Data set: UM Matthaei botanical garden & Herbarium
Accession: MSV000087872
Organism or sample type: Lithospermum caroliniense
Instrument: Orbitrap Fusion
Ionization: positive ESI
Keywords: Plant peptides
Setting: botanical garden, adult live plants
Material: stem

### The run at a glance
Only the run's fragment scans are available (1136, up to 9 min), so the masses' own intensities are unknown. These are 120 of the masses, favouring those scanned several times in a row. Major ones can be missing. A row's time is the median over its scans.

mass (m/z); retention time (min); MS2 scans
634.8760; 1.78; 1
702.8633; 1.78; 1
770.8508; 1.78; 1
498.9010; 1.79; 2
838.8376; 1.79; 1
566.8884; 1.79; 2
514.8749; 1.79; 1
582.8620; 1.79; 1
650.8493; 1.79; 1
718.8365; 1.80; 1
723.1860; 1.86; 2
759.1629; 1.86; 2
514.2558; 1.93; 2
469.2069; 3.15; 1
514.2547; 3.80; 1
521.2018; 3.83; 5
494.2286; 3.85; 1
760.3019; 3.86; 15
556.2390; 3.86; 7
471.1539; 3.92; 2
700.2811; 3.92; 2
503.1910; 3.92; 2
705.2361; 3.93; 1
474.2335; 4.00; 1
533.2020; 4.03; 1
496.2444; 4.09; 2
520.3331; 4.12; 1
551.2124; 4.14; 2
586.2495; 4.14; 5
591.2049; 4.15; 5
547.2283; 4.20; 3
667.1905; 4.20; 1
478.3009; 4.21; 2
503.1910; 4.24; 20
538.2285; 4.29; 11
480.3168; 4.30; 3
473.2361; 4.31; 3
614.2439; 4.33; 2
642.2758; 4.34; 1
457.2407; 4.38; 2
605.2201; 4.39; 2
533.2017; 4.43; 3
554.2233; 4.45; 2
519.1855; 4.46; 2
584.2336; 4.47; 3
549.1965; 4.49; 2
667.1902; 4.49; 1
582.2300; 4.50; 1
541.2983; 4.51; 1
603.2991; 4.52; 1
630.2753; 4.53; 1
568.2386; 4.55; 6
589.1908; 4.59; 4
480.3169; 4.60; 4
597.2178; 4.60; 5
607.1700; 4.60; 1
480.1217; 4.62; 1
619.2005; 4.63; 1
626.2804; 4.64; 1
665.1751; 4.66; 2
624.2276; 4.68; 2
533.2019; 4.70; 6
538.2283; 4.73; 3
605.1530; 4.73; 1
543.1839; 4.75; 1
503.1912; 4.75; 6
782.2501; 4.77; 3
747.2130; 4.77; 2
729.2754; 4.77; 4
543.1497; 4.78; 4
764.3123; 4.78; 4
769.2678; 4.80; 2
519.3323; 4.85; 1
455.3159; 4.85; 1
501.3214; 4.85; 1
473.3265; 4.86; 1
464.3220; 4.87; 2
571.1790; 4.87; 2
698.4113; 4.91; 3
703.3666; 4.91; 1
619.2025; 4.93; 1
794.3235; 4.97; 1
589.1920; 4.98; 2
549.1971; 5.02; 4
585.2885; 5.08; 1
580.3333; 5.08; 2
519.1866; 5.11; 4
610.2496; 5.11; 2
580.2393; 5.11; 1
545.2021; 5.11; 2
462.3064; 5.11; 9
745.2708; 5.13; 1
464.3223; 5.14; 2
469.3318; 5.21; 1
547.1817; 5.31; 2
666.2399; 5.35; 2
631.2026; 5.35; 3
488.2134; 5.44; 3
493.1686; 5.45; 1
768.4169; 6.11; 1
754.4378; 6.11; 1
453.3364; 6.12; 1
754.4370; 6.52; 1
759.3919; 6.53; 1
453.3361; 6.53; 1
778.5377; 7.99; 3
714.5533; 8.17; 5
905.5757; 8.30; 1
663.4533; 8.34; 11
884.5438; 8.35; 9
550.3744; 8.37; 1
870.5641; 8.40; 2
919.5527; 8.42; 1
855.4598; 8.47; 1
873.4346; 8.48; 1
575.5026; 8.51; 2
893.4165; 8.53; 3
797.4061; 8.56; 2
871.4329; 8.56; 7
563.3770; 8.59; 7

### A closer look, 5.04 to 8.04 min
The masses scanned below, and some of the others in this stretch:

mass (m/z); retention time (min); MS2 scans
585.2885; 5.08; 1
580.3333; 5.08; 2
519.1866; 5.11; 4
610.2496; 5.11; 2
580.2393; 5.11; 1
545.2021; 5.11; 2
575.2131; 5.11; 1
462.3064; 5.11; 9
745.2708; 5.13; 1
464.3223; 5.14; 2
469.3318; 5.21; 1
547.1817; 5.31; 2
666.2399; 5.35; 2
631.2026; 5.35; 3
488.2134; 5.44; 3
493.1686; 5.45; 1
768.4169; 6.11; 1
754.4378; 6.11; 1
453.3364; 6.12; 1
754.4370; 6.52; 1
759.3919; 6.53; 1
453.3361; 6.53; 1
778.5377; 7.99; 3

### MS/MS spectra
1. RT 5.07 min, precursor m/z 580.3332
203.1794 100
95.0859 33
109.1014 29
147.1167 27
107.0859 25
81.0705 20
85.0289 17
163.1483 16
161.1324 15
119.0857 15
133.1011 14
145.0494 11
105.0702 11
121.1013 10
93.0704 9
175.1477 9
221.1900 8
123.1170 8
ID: Likely formula C27H46O12 ([M+NH4]+, ion C27H50NO12+). Estimated probability 0.98.
Peak assignments:
m/z 221.1900 C15H25O+
m/z 203.1794 C15H23+
m/z 175.1477 C13H19+
m/z 163.1483 C12H19+
m/z 161.1324 C12H17+
m/z 147.1167 C11H15+
m/z 145.0494 C6H9O4+
m/z 133.1011 C10H13+
m/z 123.1170 C9H15+
m/z 121.1013 C9H13+
m/z 119.0857 C9H11+
m/z 109.1014 C8H13+
m/z 107.0859 C8H11+
m/z 105.0702 C8H9+
m/z 95.0859 C7H11+
m/z 93.0704 C7H9+
m/z 85.0289 C4H5O2+
m/z 81.0705 C6H9+

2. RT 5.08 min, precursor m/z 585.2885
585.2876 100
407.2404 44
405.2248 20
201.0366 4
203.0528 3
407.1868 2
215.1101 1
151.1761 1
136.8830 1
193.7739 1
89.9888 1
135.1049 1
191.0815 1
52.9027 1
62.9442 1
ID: Appears at about the same time as scan 1, and the two masses fit one molecule, C27H46O12, as [M+NH4]+ there and [M+Na]+ here. So this ion is probably C27H46NaO12+.
Peak assignments:
m/z 585.2876 C27H46NaO12+ precursor
m/z 407.2404 C21H36NaO6+ (loss of C6H10O6)
m/z 405.2248 C21H34NaO6+ (loss of C6H12O6)
m/z 203.0528 C6H12NaO6+
m/z 201.0366 C6H10NaO6+

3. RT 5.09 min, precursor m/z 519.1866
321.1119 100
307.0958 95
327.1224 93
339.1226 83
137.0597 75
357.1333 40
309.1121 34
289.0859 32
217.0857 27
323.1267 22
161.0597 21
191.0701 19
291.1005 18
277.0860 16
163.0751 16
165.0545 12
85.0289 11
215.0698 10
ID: Ion formula C26H31O11+; adduct and structure open. Estimated probability 0.98.
Peak assignments:
m/z 357.1333 C20H21O6+ (loss of C6H10O5)
m/z 339.1226 C20H19O5+ (loss of C6H12O6)
m/z 327.1224 C19H19O5+ (loss of C7H12O6)
m/z 323.1267 C20H19O4+ (loss of C6H12O7)
m/z 321.1119 C20H17O4+ (loss of C6H14O7)
m/z 309.1121 C19H17O4+
m/z 307.0958 C19H15O4+
m/z 291.1005 C19H15O3+
m/z 277.0860 C18H13O3+
m/z 217.0857 C13H13O3+
m/z 215.0698 C13H11O3+
m/z 191.0701 C11H11O3+
m/z 165.0545 C9H9O3+
m/z 163.0751 C10H11O2+
m/z 161.0597 C10H9O2+
m/z 137.0597 C8H9O2+
m/z 85.0289 C4H5O2+

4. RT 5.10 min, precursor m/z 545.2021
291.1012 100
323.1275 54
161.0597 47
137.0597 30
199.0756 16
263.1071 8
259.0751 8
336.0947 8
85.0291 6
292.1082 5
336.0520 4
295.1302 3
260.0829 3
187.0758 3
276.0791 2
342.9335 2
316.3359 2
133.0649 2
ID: Ion formula C28H33O11+; adduct and structure open. Estimated probability 0.99.
Peak assignments:
m/z 323.1275 C20H19O4+
m/z 291.1012 C19H15O3+
m/z 263.1071 C18H15O2+
m/z 259.0751 C18H11O2+
m/z 199.0756 C13H11O2+
m/z 161.0597 C10H9O2+
m/z 137.0597 C8H9O2+
m/z 85.0291 C4H5O2+

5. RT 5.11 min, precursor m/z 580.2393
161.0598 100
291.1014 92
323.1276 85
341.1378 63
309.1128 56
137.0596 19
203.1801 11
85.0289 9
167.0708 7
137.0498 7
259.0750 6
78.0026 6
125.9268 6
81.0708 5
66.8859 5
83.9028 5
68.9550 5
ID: Likely formula C28H34O12 ([M+NH4]+, ion C28H38NO12+). Estimated probability 0.99.
Peak assignments:
m/z 341.1378 C20H21O5+
m/z 323.1276 C20H19O4+
m/z 309.1128 C19H17O4+
m/z 291.1014 C19H15O3+
m/z 259.0750 C18H11O2+
m/z 203.1801 C15H23+
m/z 167.0708 C9H11O3+
m/z 161.0598 C10H9O2+
m/z 137.0596 C8H9O2+
m/z 85.0289 C4H5O2+
m/z 81.0708 C6H9+
Ranked candidates for C28H34O12 [M+NH4]+:
COc1cc(C2Oc3c(OC)cc(C=CCO)cc3C2COC(C)=O)ccc1OC1OC(CO)C(O)C(O)C1O (in silico) 0.13
not listed 0.87

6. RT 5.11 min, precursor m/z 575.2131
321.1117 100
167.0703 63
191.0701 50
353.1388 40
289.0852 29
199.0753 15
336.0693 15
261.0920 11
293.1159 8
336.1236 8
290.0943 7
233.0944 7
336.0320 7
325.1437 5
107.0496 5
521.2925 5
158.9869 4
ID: Ion formula C29H35O12+; adduct and structure open. Estimated probability 0.99.
Peak assignments:
m/z 353.1388 C21H21O5+
m/z 336.0693 C12H16O11+•
m/z 325.1437 C20H21O4+
m/z 321.1117 C20H17O4+
m/z 289.0852 C19H13O3+
m/z 261.0920 C18H13O2+
m/z 199.0753 C13H11O2+
m/z 191.0701 C11H11O3+
m/z 167.0703 C9H11O3+
m/z 107.0496 C7H7O+

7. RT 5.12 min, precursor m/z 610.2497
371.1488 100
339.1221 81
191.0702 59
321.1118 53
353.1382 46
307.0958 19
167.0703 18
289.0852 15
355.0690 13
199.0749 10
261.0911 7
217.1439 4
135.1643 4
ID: Likely formula C29H36O13 ([M+NH4]+, ion C29H40NO13+). Estimated probability 1.00.
Peak assignments:
m/z 371.1488 C21H23O6+
m/z 353.1382 C21H21O5+
m/z 339.1221 C20H19O5+
m/z 321.1118 C20H17O4+
m/z 307.0958 C19H15O4+
m/z 289.0852 C19H13O3+
m/z 261.0911 C18H13O2+
m/z 217.1439 C11H21O4+
m/z 199.0749 C13H11O2+
m/z 191.0702 C11H11O3+
m/z 167.0703 C9H11O3+
Ranked candidates for C29H36O13 [M+NH4]+:
COc1cc(C2Oc3c(OC)cc(C=CCO)cc3C2COC(C)=O)cc(OC)c1OC1OC(CO)C(O)C(O)C1O (in silico) 0.12
not listed 0.88

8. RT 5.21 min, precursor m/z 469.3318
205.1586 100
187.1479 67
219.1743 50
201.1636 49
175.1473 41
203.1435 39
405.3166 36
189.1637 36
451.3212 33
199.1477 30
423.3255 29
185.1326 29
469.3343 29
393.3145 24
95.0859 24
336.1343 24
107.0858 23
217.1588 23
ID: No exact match. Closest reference: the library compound, C=C(C)C1CCC2(C(=O)O)CCC3(C)C(CCC4C5(C)CCC(=O)C(C)(C)C5C(O)CC43C)C12 ([M+H]+ 471.3469), shifted by -2.0157 (-H2). (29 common, 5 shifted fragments) Formula C30H44O4, [M+H]+. The scaffold is a hypothesis.
Peak assignments:
m/z 469.3343 C30H45O4+ precursor
m/z 451.3212 C30H43O3+ (loss of H2O)
m/z 405.3166 C29H41O+ (loss of CH2O2 + H2O)
m/z 219.1743 C15H23O+
m/z 217.1588 C15H21O+
m/z 205.1586 C14H21O+
m/z 203.1435 C14H19O+
m/z 201.1636 C15H21+
m/z 199.1477 C15H19+
m/z 189.1637 C14H21+
m/z 187.1479 C14H19+
m/z 185.1326 C14H17+
m/z 107.0858 C8H11+
m/z 95.0859 C7H11+

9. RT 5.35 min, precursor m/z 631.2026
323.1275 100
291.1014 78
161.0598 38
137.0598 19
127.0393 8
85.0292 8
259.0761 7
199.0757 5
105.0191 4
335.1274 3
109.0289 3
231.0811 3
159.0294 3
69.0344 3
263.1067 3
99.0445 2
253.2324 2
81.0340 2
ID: Ion formula C31H35O14+; adduct and structure open. Estimated probability 0.96.
Peak assignments:
m/z 323.1275 C20H19O4+
m/z 291.1014 C19H15O3+
m/z 259.0761 C18H11O2+
m/z 199.0757 C13H11O2+
m/z 161.0598 C10H9O2+
m/z 137.0598 C8H9O2+
m/z 127.0393 C6H7O3+
m/z 85.0292 C4H5O2+

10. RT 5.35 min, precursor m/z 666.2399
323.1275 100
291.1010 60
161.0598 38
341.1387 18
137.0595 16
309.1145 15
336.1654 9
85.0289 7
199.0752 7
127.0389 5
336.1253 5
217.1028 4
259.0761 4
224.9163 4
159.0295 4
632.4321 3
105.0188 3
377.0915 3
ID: Likely formula C31H36O15 ([M+NH4]+, ion C31H40NO15+). Estimated probability 0.94. Class: 2-arylbenzofuran flavonoids.
Peak assignments:
m/z 341.1387 C20H21O5+
m/z 336.1654 C14H26NO8+
m/z 323.1275 C20H19O4+
m/z 309.1145 C22H15NO+•
m/z 291.1010 C19H15O3+
m/z 199.0752 C13H11O2+
m/z 161.0598 C10H9O2+
m/z 137.0595 C8H9O2+
m/z 127.0389 C6H7O3+
m/z 85.0289 C4H5O2+
Ranked candidates for C31H36O15 [M+NH4]+:
COc1cc(C2Oc3c(OC)cc(C=CCOC4OC(COC(=O)CC(=O)O)C(O)C(O)C4O)cc3C2COC(C)=O)ccc1O (in silico) 0.14
not listed 0.86

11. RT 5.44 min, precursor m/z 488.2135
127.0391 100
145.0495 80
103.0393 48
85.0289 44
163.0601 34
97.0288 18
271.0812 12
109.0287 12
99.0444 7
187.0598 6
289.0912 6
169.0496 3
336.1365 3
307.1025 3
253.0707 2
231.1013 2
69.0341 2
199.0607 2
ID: Level 3: related to the [M+NH4]+ ion of 2-(hydroxymethyl)-6-[[3,4,5-trihydroxy-6-(4-prop-2-enylphenoxy)oxan-2-yl]methoxy]oxane-3,4,5-triol, C=CCc1ccc(OC2OC(COC3OC(CO)C(O)C(O)C3O)C(O)C(O)C2O)cc1, with +C (+12.0000 Da). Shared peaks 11, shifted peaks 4. Formula C22H30O11, [M+NH4]+. The formula is firmer than the structure.
Peak assignments:
m/z 289.0912 C12H17O8+ (loss of C10H17NO3)
m/z 271.0812 C12H15O7+
m/z 253.0707 C12H13O6+
m/z 163.0601 C6H11O5+
m/z 145.0495 C6H9O4+
m/z 127.0391 C6H7O3+
m/z 109.0287 C6H5O2+
m/z 103.0393 C4H7O3+
m/z 99.0444 C5H7O2+
m/z 97.0288 C5H5O2+
m/z 85.0289 C4H5O2+
m/z 69.0341 C4H5O+

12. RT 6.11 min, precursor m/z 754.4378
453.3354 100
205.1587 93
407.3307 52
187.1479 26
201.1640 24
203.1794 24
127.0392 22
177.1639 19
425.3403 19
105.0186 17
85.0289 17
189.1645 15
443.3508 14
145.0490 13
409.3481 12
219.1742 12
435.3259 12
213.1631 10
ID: Likely formula C39H60O13 ([M+NH4]+, ion C39H64NO13+). Estimated probability 0.97.
Peak assignments:
m/z 453.3354 C30H45O3+
m/z 443.3508 C29H47O3+
m/z 435.3259 C30H43O2+
m/z 425.3403 C29H45O2+
m/z 409.3481 C29H45O+
m/z 407.3307 C29H43O+
m/z 219.1742 C15H23O+
m/z 213.1631 C16H21+
m/z 205.1587 C14H21O+
m/z 203.1794 C15H23+
m/z 201.1640 C15H21+
m/z 189.1645 C14H21+
m/z 187.1479 C14H19+
m/z 177.1639 C13H21+
m/z 145.0490 C6H9O4+
m/z 127.0392 C6H7O3+
m/z 105.0186 C3H5O4+
m/z 85.0289 C4H5O2+

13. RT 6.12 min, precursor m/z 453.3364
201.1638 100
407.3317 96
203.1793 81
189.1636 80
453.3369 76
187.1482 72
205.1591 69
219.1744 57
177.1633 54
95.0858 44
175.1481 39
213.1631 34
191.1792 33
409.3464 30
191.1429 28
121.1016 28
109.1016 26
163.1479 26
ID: Ion formula C30H45O3+; adduct and structure open. Estimated probability 1.00.
Peak assignments:
m/z 453.3369 C30H45O3+ precursor
m/z 409.3464 C29H45O+ (loss of CO2)
m/z 407.3317 C29H43O+ (loss of CH2O2)
m/z 219.1744 C15H23O+
m/z 213.1631 C16H21+
m/z 205.1591 C14H21O+
m/z 203.1793 C15H23+
m/z 201.1638 C15H21+
m/z 191.1792 C14H23+
m/z 191.1429 C13H19O+
m/z 189.1636 C14H21+
m/z 187.1482 C14H19+
m/z 177.1633 C13H21+
m/z 175.1481 C13H19+
m/z 163.1479 C12H19+
m/z 121.1016 C9H13+
m/z 109.1016 C8H13+
m/z 95.0858 C7H11+

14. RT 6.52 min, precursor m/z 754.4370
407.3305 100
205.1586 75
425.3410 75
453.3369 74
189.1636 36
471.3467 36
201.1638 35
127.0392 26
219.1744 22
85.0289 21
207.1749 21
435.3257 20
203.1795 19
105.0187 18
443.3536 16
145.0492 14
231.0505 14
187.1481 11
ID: Likely formula C39H60O13 ([M+NH4]+, ion C39H64NO13+). Estimated probability 0.99. Class: Prenol lipids.
Peak assignments:
m/z 471.3467 C30H47O4+
m/z 453.3369 C30H45O3+
m/z 443.3536 C29H47O3+
m/z 435.3257 C30H43O2+
m/z 425.3410 C29H45O2+
m/z 407.3305 C29H43O+
m/z 231.0505 C9H11O7+
m/z 219.1744 C15H23O+
m/z 207.1749 C14H23O+
m/z 205.1586 C14H21O+
m/z 203.1795 C15H23+
m/z 201.1638 C15H21+
m/z 189.1636 C14H21+
m/z 187.1481 C14H19+
m/z 145.0492 C6H9O4+
m/z 127.0392 C6H7O3+
m/z 105.0187 C3H5O4+
m/z 85.0289 C4H5O2+

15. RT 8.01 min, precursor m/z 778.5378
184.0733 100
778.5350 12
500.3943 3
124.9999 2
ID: Likely formula C44H76NO8P ([M+H]+, ion C44H77NO8P+). Estimated probability 0.95.
Peak assignments:
m/z 778.5350 C44H77NO8P+ precursor
m/z 184.0733 C5H15NO4P+

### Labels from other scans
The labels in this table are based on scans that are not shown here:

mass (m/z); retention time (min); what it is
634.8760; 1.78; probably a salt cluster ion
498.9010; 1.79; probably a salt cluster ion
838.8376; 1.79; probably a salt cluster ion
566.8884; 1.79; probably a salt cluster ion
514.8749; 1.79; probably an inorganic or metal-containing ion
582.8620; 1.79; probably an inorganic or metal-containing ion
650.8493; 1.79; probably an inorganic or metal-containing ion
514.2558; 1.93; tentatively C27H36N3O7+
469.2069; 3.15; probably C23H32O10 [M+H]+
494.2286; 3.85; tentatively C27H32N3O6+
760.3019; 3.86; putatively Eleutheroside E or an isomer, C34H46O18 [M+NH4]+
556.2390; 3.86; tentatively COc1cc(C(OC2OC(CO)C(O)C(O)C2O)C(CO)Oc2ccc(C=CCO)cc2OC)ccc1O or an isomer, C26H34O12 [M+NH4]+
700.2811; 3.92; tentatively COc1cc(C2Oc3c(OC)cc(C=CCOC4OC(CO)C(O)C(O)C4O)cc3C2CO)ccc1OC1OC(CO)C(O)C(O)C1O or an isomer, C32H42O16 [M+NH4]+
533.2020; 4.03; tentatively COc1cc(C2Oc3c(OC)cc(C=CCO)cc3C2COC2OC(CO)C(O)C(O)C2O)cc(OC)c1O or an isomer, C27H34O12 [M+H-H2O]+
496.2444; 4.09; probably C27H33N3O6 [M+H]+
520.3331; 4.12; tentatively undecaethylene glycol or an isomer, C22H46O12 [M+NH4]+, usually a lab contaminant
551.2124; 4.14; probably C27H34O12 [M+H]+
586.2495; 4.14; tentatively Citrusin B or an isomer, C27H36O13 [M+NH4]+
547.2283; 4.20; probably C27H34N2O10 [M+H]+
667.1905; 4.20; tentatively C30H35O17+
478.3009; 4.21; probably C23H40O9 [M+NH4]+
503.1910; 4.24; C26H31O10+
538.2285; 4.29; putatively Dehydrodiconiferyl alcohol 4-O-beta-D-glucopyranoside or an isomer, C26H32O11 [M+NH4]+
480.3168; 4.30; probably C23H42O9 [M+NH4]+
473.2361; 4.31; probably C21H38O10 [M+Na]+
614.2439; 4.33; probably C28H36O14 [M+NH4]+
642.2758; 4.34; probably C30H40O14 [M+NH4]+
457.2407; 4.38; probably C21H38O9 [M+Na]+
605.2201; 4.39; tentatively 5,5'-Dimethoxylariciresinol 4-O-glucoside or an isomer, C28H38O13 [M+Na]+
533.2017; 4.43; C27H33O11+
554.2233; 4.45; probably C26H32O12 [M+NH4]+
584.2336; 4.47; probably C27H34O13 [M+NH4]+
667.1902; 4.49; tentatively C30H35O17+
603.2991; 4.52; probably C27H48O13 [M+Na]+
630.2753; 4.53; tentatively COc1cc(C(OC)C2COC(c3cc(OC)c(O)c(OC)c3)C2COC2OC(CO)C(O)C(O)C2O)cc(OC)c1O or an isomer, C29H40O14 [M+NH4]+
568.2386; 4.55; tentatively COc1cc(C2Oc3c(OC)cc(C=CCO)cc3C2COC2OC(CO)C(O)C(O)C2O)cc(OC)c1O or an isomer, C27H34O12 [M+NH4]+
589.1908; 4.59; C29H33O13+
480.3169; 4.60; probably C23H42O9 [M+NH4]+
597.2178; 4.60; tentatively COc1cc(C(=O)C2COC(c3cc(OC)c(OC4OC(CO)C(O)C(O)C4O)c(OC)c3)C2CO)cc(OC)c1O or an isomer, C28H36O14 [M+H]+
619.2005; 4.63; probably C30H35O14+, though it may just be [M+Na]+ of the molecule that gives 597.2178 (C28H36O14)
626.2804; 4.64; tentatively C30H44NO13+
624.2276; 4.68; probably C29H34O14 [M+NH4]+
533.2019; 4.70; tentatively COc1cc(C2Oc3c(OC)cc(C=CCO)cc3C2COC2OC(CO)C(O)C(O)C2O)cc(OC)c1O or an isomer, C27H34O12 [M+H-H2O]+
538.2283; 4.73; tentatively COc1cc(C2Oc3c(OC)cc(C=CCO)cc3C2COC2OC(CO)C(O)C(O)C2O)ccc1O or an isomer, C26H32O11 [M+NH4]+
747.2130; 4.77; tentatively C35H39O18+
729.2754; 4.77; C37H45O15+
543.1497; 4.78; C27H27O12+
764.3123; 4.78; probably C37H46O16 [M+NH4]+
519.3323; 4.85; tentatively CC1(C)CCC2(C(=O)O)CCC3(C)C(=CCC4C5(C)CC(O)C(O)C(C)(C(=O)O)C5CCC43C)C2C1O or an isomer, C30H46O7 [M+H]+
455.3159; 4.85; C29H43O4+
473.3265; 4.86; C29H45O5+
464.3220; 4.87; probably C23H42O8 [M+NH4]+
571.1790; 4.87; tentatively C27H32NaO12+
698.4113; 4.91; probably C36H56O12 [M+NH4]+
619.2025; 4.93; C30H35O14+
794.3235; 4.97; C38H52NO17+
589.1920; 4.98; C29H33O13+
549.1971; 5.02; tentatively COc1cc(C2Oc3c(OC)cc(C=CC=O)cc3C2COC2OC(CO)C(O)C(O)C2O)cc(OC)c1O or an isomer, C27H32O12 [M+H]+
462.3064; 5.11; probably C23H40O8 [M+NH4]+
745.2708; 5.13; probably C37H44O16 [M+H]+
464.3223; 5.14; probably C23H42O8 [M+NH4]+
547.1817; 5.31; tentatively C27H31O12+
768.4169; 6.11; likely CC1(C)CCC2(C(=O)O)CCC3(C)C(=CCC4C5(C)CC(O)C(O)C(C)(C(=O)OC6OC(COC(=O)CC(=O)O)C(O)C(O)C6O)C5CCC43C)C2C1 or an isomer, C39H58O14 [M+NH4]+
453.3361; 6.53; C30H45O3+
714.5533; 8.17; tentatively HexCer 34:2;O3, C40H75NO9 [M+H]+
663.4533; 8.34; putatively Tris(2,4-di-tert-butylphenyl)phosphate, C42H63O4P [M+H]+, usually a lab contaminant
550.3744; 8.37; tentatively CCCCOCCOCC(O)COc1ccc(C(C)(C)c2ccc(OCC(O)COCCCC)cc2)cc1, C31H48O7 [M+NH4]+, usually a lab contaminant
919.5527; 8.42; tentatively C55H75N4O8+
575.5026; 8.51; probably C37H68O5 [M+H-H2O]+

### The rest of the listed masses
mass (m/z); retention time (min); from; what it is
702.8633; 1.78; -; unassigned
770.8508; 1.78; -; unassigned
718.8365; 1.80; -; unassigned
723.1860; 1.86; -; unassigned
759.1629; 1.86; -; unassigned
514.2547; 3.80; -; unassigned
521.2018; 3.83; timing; probably [M+H-H2O]+ of the molecule that gives 556.2390 (C26H34O12)
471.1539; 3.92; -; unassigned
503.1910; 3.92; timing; probably [M+H-2H2O]+ of the molecule that gives 556.2390 (C26H34O12)
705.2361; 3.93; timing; probably [M+Na]+ of the molecule that gives 700.2811 (C32H42O16)
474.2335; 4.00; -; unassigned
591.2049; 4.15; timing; probably [M+Na]+ of the molecule that gives 586.2495 (tentatively Citrusin B or an isomer)
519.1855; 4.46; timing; probably [M+H-H2O]+ of the molecule that gives 554.2233 (C26H32O12)
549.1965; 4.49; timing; probably [M+H-H2O]+ of the molecule that gives 584.2336 (C27H34O13)
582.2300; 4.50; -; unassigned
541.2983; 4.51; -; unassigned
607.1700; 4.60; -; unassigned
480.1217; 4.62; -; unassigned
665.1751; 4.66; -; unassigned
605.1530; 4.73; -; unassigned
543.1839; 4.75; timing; probably [M+Na]+ of the molecule that gives 538.2283 (C26H32O11)
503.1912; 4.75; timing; probably [M+H-H2O]+ of the molecule that gives 538.2283 (C26H32O11)
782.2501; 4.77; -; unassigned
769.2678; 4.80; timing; probably [M+Na]+ of the molecule that gives 764.3123 (C37H46O16)
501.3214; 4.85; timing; probably [M+H-H2O]+ of the molecule that gives 519.3323 (C30H46O7)
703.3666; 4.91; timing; probably [M+Na]+ of the molecule that gives 698.4113 (C36H56O12)
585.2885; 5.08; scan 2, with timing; probably [M+Na]+ of the molecule that gives 580.3333 (C27H46O12)
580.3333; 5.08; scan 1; probably C27H46O12 [M+NH4]+
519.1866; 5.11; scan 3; C26H31O11+
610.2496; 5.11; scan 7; probably C29H36O13 [M+NH4]+
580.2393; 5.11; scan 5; probably C28H34O12 [M+NH4]+
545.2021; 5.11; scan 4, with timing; probably [M+H-H2O]+ of the molecule that gives 580.2393 (C28H34O12)
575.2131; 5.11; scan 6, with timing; probably [M+H-H2O]+ of the molecule that gives 610.2496 (C29H36O13)
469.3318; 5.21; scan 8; probably C30H44O4 [M+H]+
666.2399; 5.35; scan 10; probably C31H36O15 [M+NH4]+
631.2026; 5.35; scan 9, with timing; probably [M+H-H2O]+ of the molecule that gives 666.2399 (C31H36O15)
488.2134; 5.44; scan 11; probably C22H30O11 [M+NH4]+
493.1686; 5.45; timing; probably [M+Na]+ of the molecule that gives 488.2134 (C22H30O11)
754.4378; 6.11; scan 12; probably C39H60O13 [M+NH4]+
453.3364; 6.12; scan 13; C30H45O3+
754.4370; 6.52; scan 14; probably C39H60O13 [M+NH4]+
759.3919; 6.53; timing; probably [M+Na]+ of the molecule that gives 754.4370 (C39H60O13)
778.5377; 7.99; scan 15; probably C44H76NO8P [M+H]+
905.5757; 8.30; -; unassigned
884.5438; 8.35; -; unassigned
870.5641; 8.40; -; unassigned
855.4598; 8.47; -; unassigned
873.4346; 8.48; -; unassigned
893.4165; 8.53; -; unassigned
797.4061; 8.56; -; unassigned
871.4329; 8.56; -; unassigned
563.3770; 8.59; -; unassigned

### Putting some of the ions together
- At 3.86 min, 3 masses probably come from one molecule, tentatively COc1cc(C(OC2OC(CO)C(O)C(O)C2O)C(CO)Oc2ccc(C=CCO)cc2OC)ccc1O or an isomer (C26H34O12): 556.2390 [M+NH4]+, 521.2018 [M+H-H2O]+ and 503.1910 [M+H-2H2O]+.
- At 3.92 min, 2 masses probably come from one molecule, tentatively COc1cc(C2Oc3c(OC)cc(C=CCOC4OC(CO)C(O)C(O)C4O)cc3C2CO)ccc1OC1OC(CO)C(O)C(O)C1O or an isomer (C32H42O16): 700.2811 [M+NH4]+ and 705.2361 [M+Na]+.
- At 4.14 min, 2 masses probably come from one molecule, tentatively Citrusin B or an isomer (C27H36O13): 586.2495 [M+NH4]+ and 591.2049 [M+Na]+.
- At 4.45 min, 2 masses probably come from one molecule, C26H32O12: 554.2233 [M+NH4]+ and 519.1855 [M+H-H2O]+.
- At 4.47 min, 2 masses probably come from one molecule, C27H34O13: 584.2336 [M+NH4]+ and 549.1965 [M+H-H2O]+.
- At 4.73 min, 3 masses probably come from one molecule, tentatively COc1cc(C2Oc3c(OC)cc(C=CCO)cc3C2COC2OC(CO)C(O)C(O)C2O)ccc1O or an isomer (C26H32O11): 538.2283 [M+NH4]+, 543.1839 [M+Na]+ and 503.1912 [M+H-H2O]+.
- At 4.78 min, 2 masses probably come from one molecule, C37H46O16: 764.3123 [M+NH4]+ and 769.2678 [M+Na]+.
- At 4.85 min, 2 masses probably come from one molecule, tentatively CC1(C)CCC2(C(=O)O)CCC3(C)C(=CCC4C5(C)CC(O)C(O)C(C)(C(=O)O)C5CCC43C)C2C1O or an isomer (C30H46O7): 519.3323 [M+H]+ and 501.3214 [M+H-H2O]+.
- At 4.91 min, 2 masses probably come from one molecule, C36H56O12: 698.4113 [M+NH4]+ and 703.3666 [M+Na]+.
- At 5.08 min, 2 masses probably come from one molecule, C27H46O12: 580.3333 [M+NH4]+ and 585.2885 [M+Na]+.
- At 5.11 min, 2 masses probably come from one molecule, C29H36O13: 610.2496 [M+NH4]+ and 575.2131 [M+H-H2O]+.
- At 5.11 min, 2 masses probably come from one molecule, C28H34O12: 580.2393 [M+NH4]+ and 545.2021 [M+H-H2O]+.
- At 5.35 min, 2 masses probably come from one molecule, C31H36O15: 666.2399 [M+NH4]+ and 631.2026 [M+H-H2O]+.
- At 5.44 min, 2 masses probably come from one molecule, C22H30O11: 488.2134 [M+NH4]+ and 493.1686 [M+Na]+.
- At 6.52 min, 2 masses probably come from one molecule, C39H60O13: 754.4370 [M+NH4]+ and 759.3919 [M+Na]+.